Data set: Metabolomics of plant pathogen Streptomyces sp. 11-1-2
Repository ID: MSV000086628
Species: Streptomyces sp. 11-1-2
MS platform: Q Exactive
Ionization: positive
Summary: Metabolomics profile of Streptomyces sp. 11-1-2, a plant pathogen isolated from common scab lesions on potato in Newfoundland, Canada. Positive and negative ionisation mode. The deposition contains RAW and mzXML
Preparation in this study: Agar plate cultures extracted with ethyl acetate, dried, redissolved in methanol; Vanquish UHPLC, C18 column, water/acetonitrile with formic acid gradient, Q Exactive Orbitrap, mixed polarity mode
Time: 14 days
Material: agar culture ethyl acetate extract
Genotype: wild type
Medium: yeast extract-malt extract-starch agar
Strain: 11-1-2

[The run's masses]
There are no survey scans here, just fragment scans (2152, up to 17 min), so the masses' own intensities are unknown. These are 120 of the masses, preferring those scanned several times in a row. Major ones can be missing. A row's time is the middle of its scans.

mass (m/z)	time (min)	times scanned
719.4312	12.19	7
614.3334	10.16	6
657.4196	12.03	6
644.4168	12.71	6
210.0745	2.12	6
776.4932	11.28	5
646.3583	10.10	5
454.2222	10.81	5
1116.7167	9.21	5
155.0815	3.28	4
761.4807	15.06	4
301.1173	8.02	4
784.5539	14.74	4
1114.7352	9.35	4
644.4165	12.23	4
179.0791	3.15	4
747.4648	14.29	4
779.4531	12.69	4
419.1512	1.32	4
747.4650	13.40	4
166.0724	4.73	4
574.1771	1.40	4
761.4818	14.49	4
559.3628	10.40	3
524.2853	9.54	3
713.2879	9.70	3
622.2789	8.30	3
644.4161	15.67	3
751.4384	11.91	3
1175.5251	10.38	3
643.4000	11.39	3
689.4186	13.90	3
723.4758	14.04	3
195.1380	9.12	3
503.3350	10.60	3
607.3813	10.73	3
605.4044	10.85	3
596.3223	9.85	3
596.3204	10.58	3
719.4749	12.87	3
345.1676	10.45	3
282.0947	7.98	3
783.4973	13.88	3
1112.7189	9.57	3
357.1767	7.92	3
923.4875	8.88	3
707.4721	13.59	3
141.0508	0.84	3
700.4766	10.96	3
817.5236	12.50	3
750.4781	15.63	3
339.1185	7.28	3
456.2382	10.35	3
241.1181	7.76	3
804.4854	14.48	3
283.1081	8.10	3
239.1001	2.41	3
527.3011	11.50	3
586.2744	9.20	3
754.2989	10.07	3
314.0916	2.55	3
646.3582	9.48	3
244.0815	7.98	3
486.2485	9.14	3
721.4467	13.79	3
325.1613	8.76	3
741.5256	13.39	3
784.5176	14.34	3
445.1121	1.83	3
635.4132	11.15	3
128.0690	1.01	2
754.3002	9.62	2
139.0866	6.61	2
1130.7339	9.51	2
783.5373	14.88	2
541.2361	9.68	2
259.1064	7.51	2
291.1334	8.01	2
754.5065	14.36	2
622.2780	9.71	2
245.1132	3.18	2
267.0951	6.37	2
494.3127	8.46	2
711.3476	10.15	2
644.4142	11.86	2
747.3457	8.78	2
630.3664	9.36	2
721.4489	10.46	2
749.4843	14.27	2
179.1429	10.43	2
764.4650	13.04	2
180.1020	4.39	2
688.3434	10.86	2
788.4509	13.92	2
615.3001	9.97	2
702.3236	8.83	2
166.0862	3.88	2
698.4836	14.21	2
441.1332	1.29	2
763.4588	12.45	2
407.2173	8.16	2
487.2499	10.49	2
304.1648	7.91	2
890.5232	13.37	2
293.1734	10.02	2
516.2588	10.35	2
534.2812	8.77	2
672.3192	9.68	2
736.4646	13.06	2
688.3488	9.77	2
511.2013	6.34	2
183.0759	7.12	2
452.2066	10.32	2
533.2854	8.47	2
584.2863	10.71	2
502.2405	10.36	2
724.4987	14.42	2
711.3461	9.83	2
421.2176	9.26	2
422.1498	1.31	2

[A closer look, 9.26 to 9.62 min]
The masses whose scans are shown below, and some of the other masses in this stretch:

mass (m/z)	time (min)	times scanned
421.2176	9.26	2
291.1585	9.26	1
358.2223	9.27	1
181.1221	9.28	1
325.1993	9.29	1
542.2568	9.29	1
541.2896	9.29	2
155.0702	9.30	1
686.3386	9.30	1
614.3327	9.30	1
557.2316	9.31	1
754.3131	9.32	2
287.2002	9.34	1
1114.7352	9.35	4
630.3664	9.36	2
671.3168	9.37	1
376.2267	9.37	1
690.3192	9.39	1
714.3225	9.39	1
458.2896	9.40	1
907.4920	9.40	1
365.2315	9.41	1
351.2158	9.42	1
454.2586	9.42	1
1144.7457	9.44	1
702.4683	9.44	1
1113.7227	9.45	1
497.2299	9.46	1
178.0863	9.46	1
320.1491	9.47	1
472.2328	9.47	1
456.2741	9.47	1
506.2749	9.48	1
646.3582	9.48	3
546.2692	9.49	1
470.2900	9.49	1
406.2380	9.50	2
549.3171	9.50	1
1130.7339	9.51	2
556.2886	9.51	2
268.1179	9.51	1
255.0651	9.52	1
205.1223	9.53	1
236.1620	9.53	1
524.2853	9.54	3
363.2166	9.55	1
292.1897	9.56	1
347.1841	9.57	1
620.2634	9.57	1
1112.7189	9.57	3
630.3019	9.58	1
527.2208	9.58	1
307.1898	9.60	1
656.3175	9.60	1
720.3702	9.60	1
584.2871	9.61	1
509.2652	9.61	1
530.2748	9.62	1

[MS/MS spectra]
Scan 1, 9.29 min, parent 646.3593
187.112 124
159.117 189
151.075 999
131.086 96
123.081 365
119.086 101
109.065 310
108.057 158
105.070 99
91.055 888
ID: Best ion formula, uncertain: C35H52NO10+.
Fragment ions:
- 187.112 C13H15O+
- 159.117 C12H15+
- 151.075 C9H11O2+
- 131.086 C10H11+
- 123.081 C8H11O+
- 119.086 C9H11+
- 109.065 C7H9O+
- 108.057 C7H8O+•
- 105.070 C8H9+
- 91.055 C7H7+

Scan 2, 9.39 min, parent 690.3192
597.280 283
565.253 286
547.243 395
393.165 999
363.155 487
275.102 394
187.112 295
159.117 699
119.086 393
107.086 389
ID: Fragments with one fitting formula: 159.117 C12H15+, 119.086 C9H11+, 107.086 C8H11+. No confident formula. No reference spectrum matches.

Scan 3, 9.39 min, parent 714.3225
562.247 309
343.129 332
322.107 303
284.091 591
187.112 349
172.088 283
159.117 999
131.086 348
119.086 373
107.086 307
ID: Fragments with one fitting formula: 159.117 C12H15+, 131.086 C10H11+, 119.086 C9H11+, 107.086 C8H11+. No confident formula. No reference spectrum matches.

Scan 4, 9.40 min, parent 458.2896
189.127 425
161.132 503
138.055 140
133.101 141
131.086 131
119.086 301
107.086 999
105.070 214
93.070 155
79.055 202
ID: Ion C27H40NO5+, likely [M+H]+ of C27H39NO5; structure open.
Fragment ions:
- 189.127 C13H17O+
- 161.132 C12H17+
- 138.055 C7H8NO2+
- 133.101 C10H13+
- 131.086 C10H11+
- 119.086 C9H11+
- 107.086 C8H11+
- 105.070 C8H9+
- 93.070 C7H9+
- 79.055 C6H7+

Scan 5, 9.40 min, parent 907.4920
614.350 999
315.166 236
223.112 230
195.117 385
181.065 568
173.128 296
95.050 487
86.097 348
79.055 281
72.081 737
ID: Best ion formula, uncertain: C46H67N8O11+.
Fragment ions:
- 223.112 C16H15O+
- 195.117 C15H15+
- 181.065 C13H9O+
- 173.128 C8H17N2O2+
- 95.050 C6H7O+
- 86.097 C5H12N+
- 79.055 C6H7+
- 72.081 C4H10N+
Structure candidates for C46H66N8O11 [M+H]+, most likely first:
- CC=CC=CC=Cc1ccccc1C=CC(=O)NC(C)C(=O)NC1COC(=O)C(C(C)C(=O)O)NC(=O)C(CNC(=O)C(N)C(C)C)NC(=O)C(C(C)C)NC(=O)C(CC(C)C)NC1=O 0.37
- other 0.63

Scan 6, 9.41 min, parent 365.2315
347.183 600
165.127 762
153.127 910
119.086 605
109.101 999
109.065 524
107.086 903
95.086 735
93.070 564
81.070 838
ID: Ion formula C21H33O5+; adduct and structure open.
Fragment ions:
- 165.127 C11H17O+
- 153.127 C10H17O+
- 119.086 C9H11+
- 109.101 C8H13+
- 109.065 C7H9O+
- 107.086 C8H11+
- 95.086 C7H11+
- 93.070 C7H9+
- 81.070 C6H9+

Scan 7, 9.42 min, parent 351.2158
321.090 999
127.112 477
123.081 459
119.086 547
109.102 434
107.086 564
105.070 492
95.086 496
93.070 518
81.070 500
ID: Ion C20H31O5+, likely [M+H]+ of C20H30O5; structure open.
Fragment ions:
- 127.112 C8H15O+
- 123.081 C8H11O+
- 119.086 C9H11+
- 109.102 C8H13+
- 107.086 C8H11+
- 105.070 C8H9+
- 95.086 C7H11+
- 93.070 C7H9+
- 81.070 C6H9+

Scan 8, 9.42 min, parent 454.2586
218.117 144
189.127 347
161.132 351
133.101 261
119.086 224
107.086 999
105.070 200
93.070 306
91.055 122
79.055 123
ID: Best ion formula, uncertain: C27H36NO5+. This ion alone may not settle the call.
Fragment ions:
- 218.117 C13H16NO2+
- 189.127 C13H17O+
- 161.132 C12H17+
- 133.101 C10H13+
- 119.086 C9H11+
- 107.086 C8H11+
- 105.070 C8H9+
- 93.070 C7H9+
- 91.055 C7H7+
- 79.055 C6H7+

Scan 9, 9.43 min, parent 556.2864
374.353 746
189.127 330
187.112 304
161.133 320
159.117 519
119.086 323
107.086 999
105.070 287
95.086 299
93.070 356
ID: Fragments with one fitting formula: 161.133 C12H17+, 159.117 C12H15+, 119.086 C9H11+, 107.086 C8H11+, 105.070 C8H9+, 95.086 C7H11+, 93.070 C7H9+. No confident formula. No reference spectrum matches.

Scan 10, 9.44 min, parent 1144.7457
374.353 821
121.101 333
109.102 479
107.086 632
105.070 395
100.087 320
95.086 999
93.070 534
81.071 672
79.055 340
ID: [M+H]+ of C59H105N3O18; a weak lead is CNC(=N)NCCCCCC=C(C)CC(C)C1OC(=O)C(C)C(O)C=CC(C)C(O)CC(O)C(C)C(O)CCC(C)C(O)CC2(O)OC(CC(OC(=O)CC(=O)OC)CC(O)CC(O)C(C)C(O)C(C)=CCCC1C)CC(O)C2O or something close to it.
Fragment ions:
- 374.353 C24H44N3+
- 121.101 C9H13+
- 109.102 C8H13+
- 107.086 C8H11+
- 105.070 C8H9+
- 100.087 C4H10N3+
- 95.086 C7H11+
- 93.070 C7H9+
- 81.071 C6H9+
- 79.055 C6H7+
Structure candidates for C59H105N3O18 [M+H]+, most likely first:
- CNC(=N)NCCCCCC=C(C)CC(C)C1OC(=O)C(C)C(O)C=CC(C)C(O)CC(O)C(C)C(O)CCC(C)C(O)CC2(O)OC(CC(OC(=O)CC(=O)OC)CC(O)CC(O)C(C)C(O)C(C)=CCCC1C)CC(O)C2O 0.18
- Methyl guanidylfungin A, CNC(=N)NCCCCCC=C(C)CC(C)C1OC(=O)C(C)C(O)C=CC(C)C(O)CC(O)C(C)C(O)CCC(C)C(O)CC2(OC)OC(CC(OC(=O)CC(=O)O)CC(O)CC(O)C(C)C(O)C(C)=CCCC1C)CC(O)C2O 0.06
- other 0.76

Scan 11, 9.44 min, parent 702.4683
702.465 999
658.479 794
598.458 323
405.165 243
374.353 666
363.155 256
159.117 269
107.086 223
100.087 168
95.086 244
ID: Mass differences fit CO2 to 658.479. Fragments with one fitting formula: 159.117 C12H15+, 107.086 C8H11+, 100.087 C4H10N3+, 95.086 C7H11+. Candidate ion formulas, none certain: C39H64N3O8+ 0.28. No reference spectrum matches.

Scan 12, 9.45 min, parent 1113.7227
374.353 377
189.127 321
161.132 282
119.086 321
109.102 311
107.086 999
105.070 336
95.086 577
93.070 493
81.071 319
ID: Ion C58H102N3O17+, likely [M+H-H2O]+ of C58H103N3O18; structure open. What was isolated is the M+1 isotope of that ion.

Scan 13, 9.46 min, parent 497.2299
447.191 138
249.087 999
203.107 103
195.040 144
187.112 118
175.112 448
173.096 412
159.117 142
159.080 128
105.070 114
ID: Fragments with one fitting formula: 159.117 C12H15+, 159.080 C11H11O+, 105.070 C8H9+. No confident formula. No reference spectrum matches.

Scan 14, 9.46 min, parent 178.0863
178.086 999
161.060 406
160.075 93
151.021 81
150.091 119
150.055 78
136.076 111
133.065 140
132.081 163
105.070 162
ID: Best ion formula, uncertain: C10H12NO2+. This scan alone may not settle the call.
Fragment ions:
- 178.086 C10H12NO2+ (precursor)
- 161.060 C10H9O2+
- 160.075 C10H10NO+
- 150.091 C9H12NO+
- 150.055 C8H8NO2+
- 136.076 C8H10NO+
- 133.065 C9H9O+
- 132.081 C9H10N+
- 105.070 C8H9+

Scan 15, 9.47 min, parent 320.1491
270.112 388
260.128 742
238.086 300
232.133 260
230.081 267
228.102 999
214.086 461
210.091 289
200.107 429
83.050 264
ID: Ion C17H22NO5+, likely [M+H]+ of C17H21NO5; structure open.
Fragment ions:
- 270.112 C16H16NO3+
- 260.128 C15H18NO3+
- 238.086 C15H12NO2+
- 232.133 C14H18NO2+
- 230.081 C13H12NO3+
- 228.102 C14H14NO2+
- 214.086 C13H12NO2+
- 210.091 C14H12NO+
- 200.107 C13H14NO+
- 83.050 C5H7O+

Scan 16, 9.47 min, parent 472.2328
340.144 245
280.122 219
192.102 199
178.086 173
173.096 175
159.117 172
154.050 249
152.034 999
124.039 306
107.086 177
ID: Best ion formula, uncertain: C26H34NO7+.
Fragment ions:
- 192.102 C11H14NO2+
- 178.086 C10H12NO2+
- 173.096 C12H13O+
- 159.117 C12H15+
- 154.050 C7H8NO3+
- 152.034 C7H6NO3+
- 124.039 C6H6NO2+
- 107.086 C8H11+

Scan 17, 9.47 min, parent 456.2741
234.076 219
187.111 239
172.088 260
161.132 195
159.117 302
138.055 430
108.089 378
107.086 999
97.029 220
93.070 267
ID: Ion C27H38NO5+, likely [M+H]+ of C27H37NO5; structure open.
Fragment ions:
- 234.076 C12H12NO4+
- 187.111 C13H15O+
- 172.088 C12H12O+•
- 161.132 C12H17+
- 159.117 C12H15+
- 138.055 C7H8NO2+
- 107.086 C8H11+
- 97.029 C5H5O2+
- 93.070 C7H9+

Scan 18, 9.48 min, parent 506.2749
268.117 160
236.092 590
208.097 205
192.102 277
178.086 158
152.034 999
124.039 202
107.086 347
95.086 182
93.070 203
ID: Ion C27H40NO8+, likely [M+H]+ of C27H39NO8; structure open.
Fragment ions:
- 236.092 C12H14NO4+
- 208.097 C11H14NO3+
- 192.102 C11H14NO2+
- 178.086 C10H12NO2+
- 152.034 C7H6NO3+
- 124.039 C6H6NO2+
- 107.086 C8H11+
- 95.086 C7H11+
- 93.070 C7H9+
Structure candidates for C27H39NO8 [M+H]+, most likely first:
- COC1CCC=C(C)C(=O)NC2=CC(=O)C(O)=C(CC(C)CC(OC)C(O)C(C)C=C(C)C1O)C2=O (in silico) 0.12
- other 0.88

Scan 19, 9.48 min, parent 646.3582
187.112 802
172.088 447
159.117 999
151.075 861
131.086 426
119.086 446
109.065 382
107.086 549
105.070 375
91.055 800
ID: Best ion formula, uncertain: C35H52NO10+.
Fragment ions:
- 187.112 C13H15O+
- 172.088 C12H12O+•
- 159.117 C12H15+
- 151.075 C9H11O2+
- 131.086 C10H11+
- 119.086 C9H11+
- 109.065 C7H9O+
- 107.086 C8H11+
- 105.070 C8H9+
- 91.055 C7H7+

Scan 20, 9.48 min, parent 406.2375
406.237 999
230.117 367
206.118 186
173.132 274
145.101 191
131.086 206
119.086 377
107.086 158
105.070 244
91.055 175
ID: Best ion formula, uncertain: C26H32NO3+.
Fragment ions:
- 406.237 C26H32NO3+ (precursor)
- 230.117 C14H16NO2+
- 206.118 C12H16NO2+
- 173.132 C13H17+
- 145.101 C11H13+
- 131.086 C10H11+
- 119.086 C9H11+
- 107.086 C8H11+
- 105.070 C8H9+
- 91.055 C7H7+

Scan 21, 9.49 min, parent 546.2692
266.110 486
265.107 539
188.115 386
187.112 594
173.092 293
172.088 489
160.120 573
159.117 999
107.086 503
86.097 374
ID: Best ion formula, uncertain: C27H41NNaO9+. This ion alone may not settle the call.
Fragment ions:
- 266.110 C21H14+•
- 265.107 C14H17O5+
- 187.112 C13H15O+
- 172.088 C12H12O+•
- 159.117 C12H15+
- 107.086 C8H11+
- 86.097 C5H12N+

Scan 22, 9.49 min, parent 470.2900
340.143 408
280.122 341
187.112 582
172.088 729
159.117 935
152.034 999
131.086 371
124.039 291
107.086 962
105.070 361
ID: Best ion formula, uncertain: C28H40NO5+.
Fragment ions:
- 187.112 C13H15O+
- 172.088 C12H12O+•
- 159.117 C12H15+
- 152.034 C7H6NO3+
- 131.086 C10H11+
- 124.039 C6H6NO2+
- 107.086 C8H11+
- 105.070 C8H9+

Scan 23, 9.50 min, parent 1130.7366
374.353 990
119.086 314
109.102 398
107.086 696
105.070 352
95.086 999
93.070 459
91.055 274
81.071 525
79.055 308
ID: Fragments with one fitting formula: 119.086 C9H11+, 109.102 C8H13+, 107.086 C8H11+, 105.070 C8H9+, 95.086 C7H11+, 93.070 C7H9+, 91.055 C7H7+, 79.055 C6H7+. Commonly read as 91.055 (benzyl or tropylium), though other structures fit. No confident formula. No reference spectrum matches.

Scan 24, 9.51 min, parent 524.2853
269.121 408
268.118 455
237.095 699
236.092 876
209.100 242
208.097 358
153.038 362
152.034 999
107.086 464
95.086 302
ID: Ion formula C27H42NO9+; adduct and structure open.
Fragment ions:
- 269.121 C20H15N+•
- 268.118 C13H18NO5+
- 236.092 C12H14NO4+
- 208.097 C11H14NO3+
- 152.034 C7H6NO3+
- 107.086 C8H11+
- 95.086 C7H11+

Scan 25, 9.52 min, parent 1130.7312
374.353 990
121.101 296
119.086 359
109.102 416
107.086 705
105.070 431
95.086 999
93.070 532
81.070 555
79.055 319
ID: Ion formula C58H104N3O18+; adduct and structure open.
Fragment ions:
- 374.353 C24H44N3+
- 121.101 C9H13+
- 119.086 C9H11+
- 109.102 C8H13+
- 107.086 C8H11+
- 105.070 C8H9+
- 95.086 C7H11+
- 93.070 C7H9+
- 81.070 C6H9+
- 79.055 C6H7+

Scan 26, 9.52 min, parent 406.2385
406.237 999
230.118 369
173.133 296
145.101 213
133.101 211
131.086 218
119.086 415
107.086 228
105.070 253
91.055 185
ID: Best ion formula, uncertain: C26H32NO3+.
Fragment ions:
- 406.237 C26H32NO3+ (precursor)
- 230.118 C14H16NO2+
- 173.133 C13H17+
- 145.101 C11H13+
- 133.101 C10H13+
- 131.086 C10H11+
- 119.086 C9H11+
- 107.086 C8H11+
- 105.070 C8H9+
- 91.055 C7H7+

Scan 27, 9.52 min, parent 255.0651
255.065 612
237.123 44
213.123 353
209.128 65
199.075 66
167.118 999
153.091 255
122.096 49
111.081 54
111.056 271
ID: Fragments with one fitting formula: 111.081 C7H11O+, 111.056 C5H7N2O+. No confident formula. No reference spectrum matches.

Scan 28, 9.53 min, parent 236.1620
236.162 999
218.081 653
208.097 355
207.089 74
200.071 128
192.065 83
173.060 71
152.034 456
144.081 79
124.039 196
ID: Ion formula C12H23NNaO2+; adduct and structure open. This ion alone may not settle the call.

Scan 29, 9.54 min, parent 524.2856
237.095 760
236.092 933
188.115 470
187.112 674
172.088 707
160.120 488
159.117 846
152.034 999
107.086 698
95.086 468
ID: Ion formula C27H42NO9+; adduct and structure open.
Fragment ions:
- 236.092 C12H14NO4+
- 187.112 C13H15O+
- 172.088 C12H12O+•
- 159.117 C12H15+
- 152.034 C7H6NO3+
- 107.086 C8H11+
- 95.086 C7H11+

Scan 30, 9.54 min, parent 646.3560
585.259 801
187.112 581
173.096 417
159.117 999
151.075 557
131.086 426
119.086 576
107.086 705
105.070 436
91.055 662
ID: Best ion formula, uncertain: C35H52NO10+. This scan alone may not settle the call.
Fragment ions:
- 187.112 C13H15O+
- 173.096 C12H13O+
- 159.117 C12H15+
- 151.075 C9H11O2+
- 131.086 C10H11+
- 119.086 C9H11+
- 107.086 C8H11+
- 105.070 C8H9+
- 91.055 C7H7+

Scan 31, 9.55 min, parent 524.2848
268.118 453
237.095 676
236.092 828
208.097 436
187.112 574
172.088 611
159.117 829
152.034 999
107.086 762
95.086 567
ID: Ion formula C27H42NO9+; adduct and structure open.
Fragment ions:
- 268.118 C13H18NO5+
- 236.092 C12H14NO4+
- 208.097 C11H14NO3+
- 187.112 C13H15O+
- 172.088 C12H12O+•
- 159.117 C12H15+
- 152.034 C7H6NO3+
- 107.086 C8H11+
- 95.086 C7H11+

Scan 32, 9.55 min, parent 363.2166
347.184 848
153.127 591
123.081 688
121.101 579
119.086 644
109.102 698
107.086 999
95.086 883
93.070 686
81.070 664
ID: Ion C21H31O5+, likely [M+H]+ of C21H30O5; structure open.
Fragment ions:
- 153.127 C10H17O+
- 123.081 C8H11O+
- 121.101 C9H13+
- 119.086 C9H11+
- 109.102 C8H13+
- 107.086 C8H11+
- 95.086 C7H11+
- 93.070 C7H9+
- 81.070 C6H9+

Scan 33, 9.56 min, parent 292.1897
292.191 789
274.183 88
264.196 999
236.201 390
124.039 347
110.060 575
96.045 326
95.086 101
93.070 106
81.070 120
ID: Mass differences fit CO to 264.196. Fragments with one fitting formula: 124.039 C6H6NO2+, 110.060 C6H8NO+, 96.045 C5H6NO+, 95.086 C7H11+, 93.070 C7H9+, 81.070 C6H9+. No confident formula. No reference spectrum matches.

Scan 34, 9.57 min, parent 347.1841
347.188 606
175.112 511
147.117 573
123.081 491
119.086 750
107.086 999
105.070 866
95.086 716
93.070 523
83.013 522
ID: Fragments with one fitting formula: 147.117 C11H15+, 123.081 C8H11O+, 119.086 C9H11+, 107.086 C8H11+, 105.070 C8H9+, 95.086 C7H11+, 93.070 C7H9+, 83.013 C4H3O2+. No confident formula. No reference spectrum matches.

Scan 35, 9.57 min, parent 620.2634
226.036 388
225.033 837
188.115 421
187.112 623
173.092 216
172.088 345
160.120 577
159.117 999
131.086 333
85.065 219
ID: Fragments with one fitting formula: 173.092 C7H13N2O3+, 159.117 C12H15+, 131.086 C10H11+, 85.065 C5H9O+. No confident formula. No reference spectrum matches.

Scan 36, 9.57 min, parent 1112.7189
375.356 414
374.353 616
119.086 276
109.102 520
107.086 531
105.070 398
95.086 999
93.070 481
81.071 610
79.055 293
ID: [M+H-H2O]+ of C58H103N3O18; a weak lead is CNC(=N)NCCCCCC=C(C)CC(C)C1OC(=O)C(C)C(O)C=CC(C)C(O)CC(O)C(C)C(O)CCC(C)C(O)CC2(O)OC(CC(O)CC(OC(=O)CC(=O)O)CC(O)C(C)C(O)C(C)=CCCC1C)CC(O)C2O or something close to it.
Fragment ions:
- 374.353 C24H44N3+
- 119.086 C9H11+
- 109.102 C8H13+
- 107.086 C8H11+
- 105.070 C8H9+
- 95.086 C7H11+
- 93.070 C7H9+
- 81.071 C6H9+
- 79.055 C6H7+

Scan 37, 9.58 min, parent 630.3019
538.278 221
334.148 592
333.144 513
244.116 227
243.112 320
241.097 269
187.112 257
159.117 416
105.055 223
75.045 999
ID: Fragments with one fitting formula: 159.117 C12H15+, 105.055 C4H9O3+. No confident formula. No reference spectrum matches.

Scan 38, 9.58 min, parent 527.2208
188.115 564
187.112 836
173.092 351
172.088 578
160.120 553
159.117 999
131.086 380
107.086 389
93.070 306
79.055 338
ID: Fragments with one fitting formula: 173.092 C7H13N2O3+, 159.117 C12H15+, 131.086 C10H11+, 107.086 C8H11+, 93.070 C7H9+. Candidate ion formulas, none certain: C28H35N2O6S+ 0.36. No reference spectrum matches.

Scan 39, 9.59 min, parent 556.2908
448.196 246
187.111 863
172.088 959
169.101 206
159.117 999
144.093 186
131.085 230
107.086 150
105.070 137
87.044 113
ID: Fragments with one fitting formula: 131.085 C10H11+, 107.086 C8H11+, 105.070 C8H9+, 87.044 C4H7O2+. No confident formula. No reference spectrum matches.

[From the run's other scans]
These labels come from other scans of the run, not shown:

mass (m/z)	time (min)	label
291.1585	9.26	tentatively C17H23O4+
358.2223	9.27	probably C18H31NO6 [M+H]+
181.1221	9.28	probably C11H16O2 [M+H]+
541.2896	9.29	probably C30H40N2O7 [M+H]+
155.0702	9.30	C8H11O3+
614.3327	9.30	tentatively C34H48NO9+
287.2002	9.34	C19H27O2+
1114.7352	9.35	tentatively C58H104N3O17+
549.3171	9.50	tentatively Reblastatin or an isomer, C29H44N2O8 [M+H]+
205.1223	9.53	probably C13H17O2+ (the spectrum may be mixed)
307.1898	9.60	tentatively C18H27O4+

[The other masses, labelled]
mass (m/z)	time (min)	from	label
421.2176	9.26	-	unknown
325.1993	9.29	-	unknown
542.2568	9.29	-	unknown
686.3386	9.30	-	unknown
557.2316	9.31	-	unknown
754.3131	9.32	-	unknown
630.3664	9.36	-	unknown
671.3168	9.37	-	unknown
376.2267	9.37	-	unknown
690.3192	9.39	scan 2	unknown
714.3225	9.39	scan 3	unknown
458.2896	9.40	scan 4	probably C27H39NO5 [M+H]+
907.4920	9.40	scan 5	tentatively C46H67N8O11+
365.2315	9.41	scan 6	C21H33O5+
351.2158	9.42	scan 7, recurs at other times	probably C20H30O5 [M+H]+ (perhaps background, or a peak's tail)
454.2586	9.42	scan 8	tentatively C27H36NO5+
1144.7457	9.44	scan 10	tentatively CNC(=N)NCCCCCC=C(C)CC(C)C1OC(=O)C(C)C(O)C=CC(C)C(O)CC(O)C(C)C(O)CCC(C)C(O)CC2(O)OC(CC(OC(=O)CC(=O)OC)CC(O)CC(O)C(C)C(O)C(C)=CCCC1C)CC(O)C2O or an isomer, C59H105N3O18 [M+H]+
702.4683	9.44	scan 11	unknown
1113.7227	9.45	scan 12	perhaps an isotope peak of C58H102N3O17+
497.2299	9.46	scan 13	unknown
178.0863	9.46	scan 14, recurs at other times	tentatively C10H12NO2+ (perhaps background, or a peak's tail)
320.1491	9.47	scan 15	probably C17H21NO5 [M+H]+
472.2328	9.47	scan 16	tentatively C26H34NO7+
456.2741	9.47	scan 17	probably C27H37NO5 [M+H]+
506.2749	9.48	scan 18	probably C27H39NO8 [M+H]+
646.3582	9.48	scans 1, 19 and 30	tentatively C35H52NO10+
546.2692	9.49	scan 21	tentatively C27H41NNaO9+
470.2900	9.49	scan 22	tentatively C28H40NO5+
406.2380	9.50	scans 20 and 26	tentatively C26H32NO3+
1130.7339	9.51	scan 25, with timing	probably [M+H]+ of the molecule that gives 1112.7189 (C58H103N3O18)
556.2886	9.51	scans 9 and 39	unknown
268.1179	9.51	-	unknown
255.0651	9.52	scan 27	unknown
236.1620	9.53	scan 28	probably C12H23NNaO2+
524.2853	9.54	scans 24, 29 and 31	C27H42NO9+
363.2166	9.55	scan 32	probably C21H30O5 [M+H]+
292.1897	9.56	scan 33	unknown
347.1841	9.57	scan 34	unknown
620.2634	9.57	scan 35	unknown
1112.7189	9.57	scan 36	tentatively CNC(=N)NCCCCCC=C(C)CC(C)C1OC(=O)C(C)C(O)C=CC(C)C(O)CC(O)C(C)C(O)CCC(C)C(O)CC2(O)OC(CC(O)CC(OC(=O)CC(=O)O)CC(O)C(C)C(O)C(C)=CCCC1C)CC(O)C2O or an isomer, C58H103N3O18 [M+H-H2O]+
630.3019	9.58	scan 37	unknown
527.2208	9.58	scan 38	unknown
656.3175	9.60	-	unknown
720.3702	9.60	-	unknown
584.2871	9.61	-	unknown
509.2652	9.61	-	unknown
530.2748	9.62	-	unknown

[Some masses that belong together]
- At 9.57 min, 2 masses probably come from one molecule, tentatively CNC(=N)NCCCCCC=C(C)CC(C)C1OC(=O)C(C)C(O)C=CC(C)C(O)CC(O)C(C)C(O)CCC(C)C(O)CC2(O)OC(CC(O)CC(OC(=O)CC(=O)O)CC(O)C(C)C(O)C(C)=CCCC1C)CC(O)C2O or an isomer (C58H103N3O18): 1112.7189 [M+H-H2O]+ and 1130.7339 [M+H]+.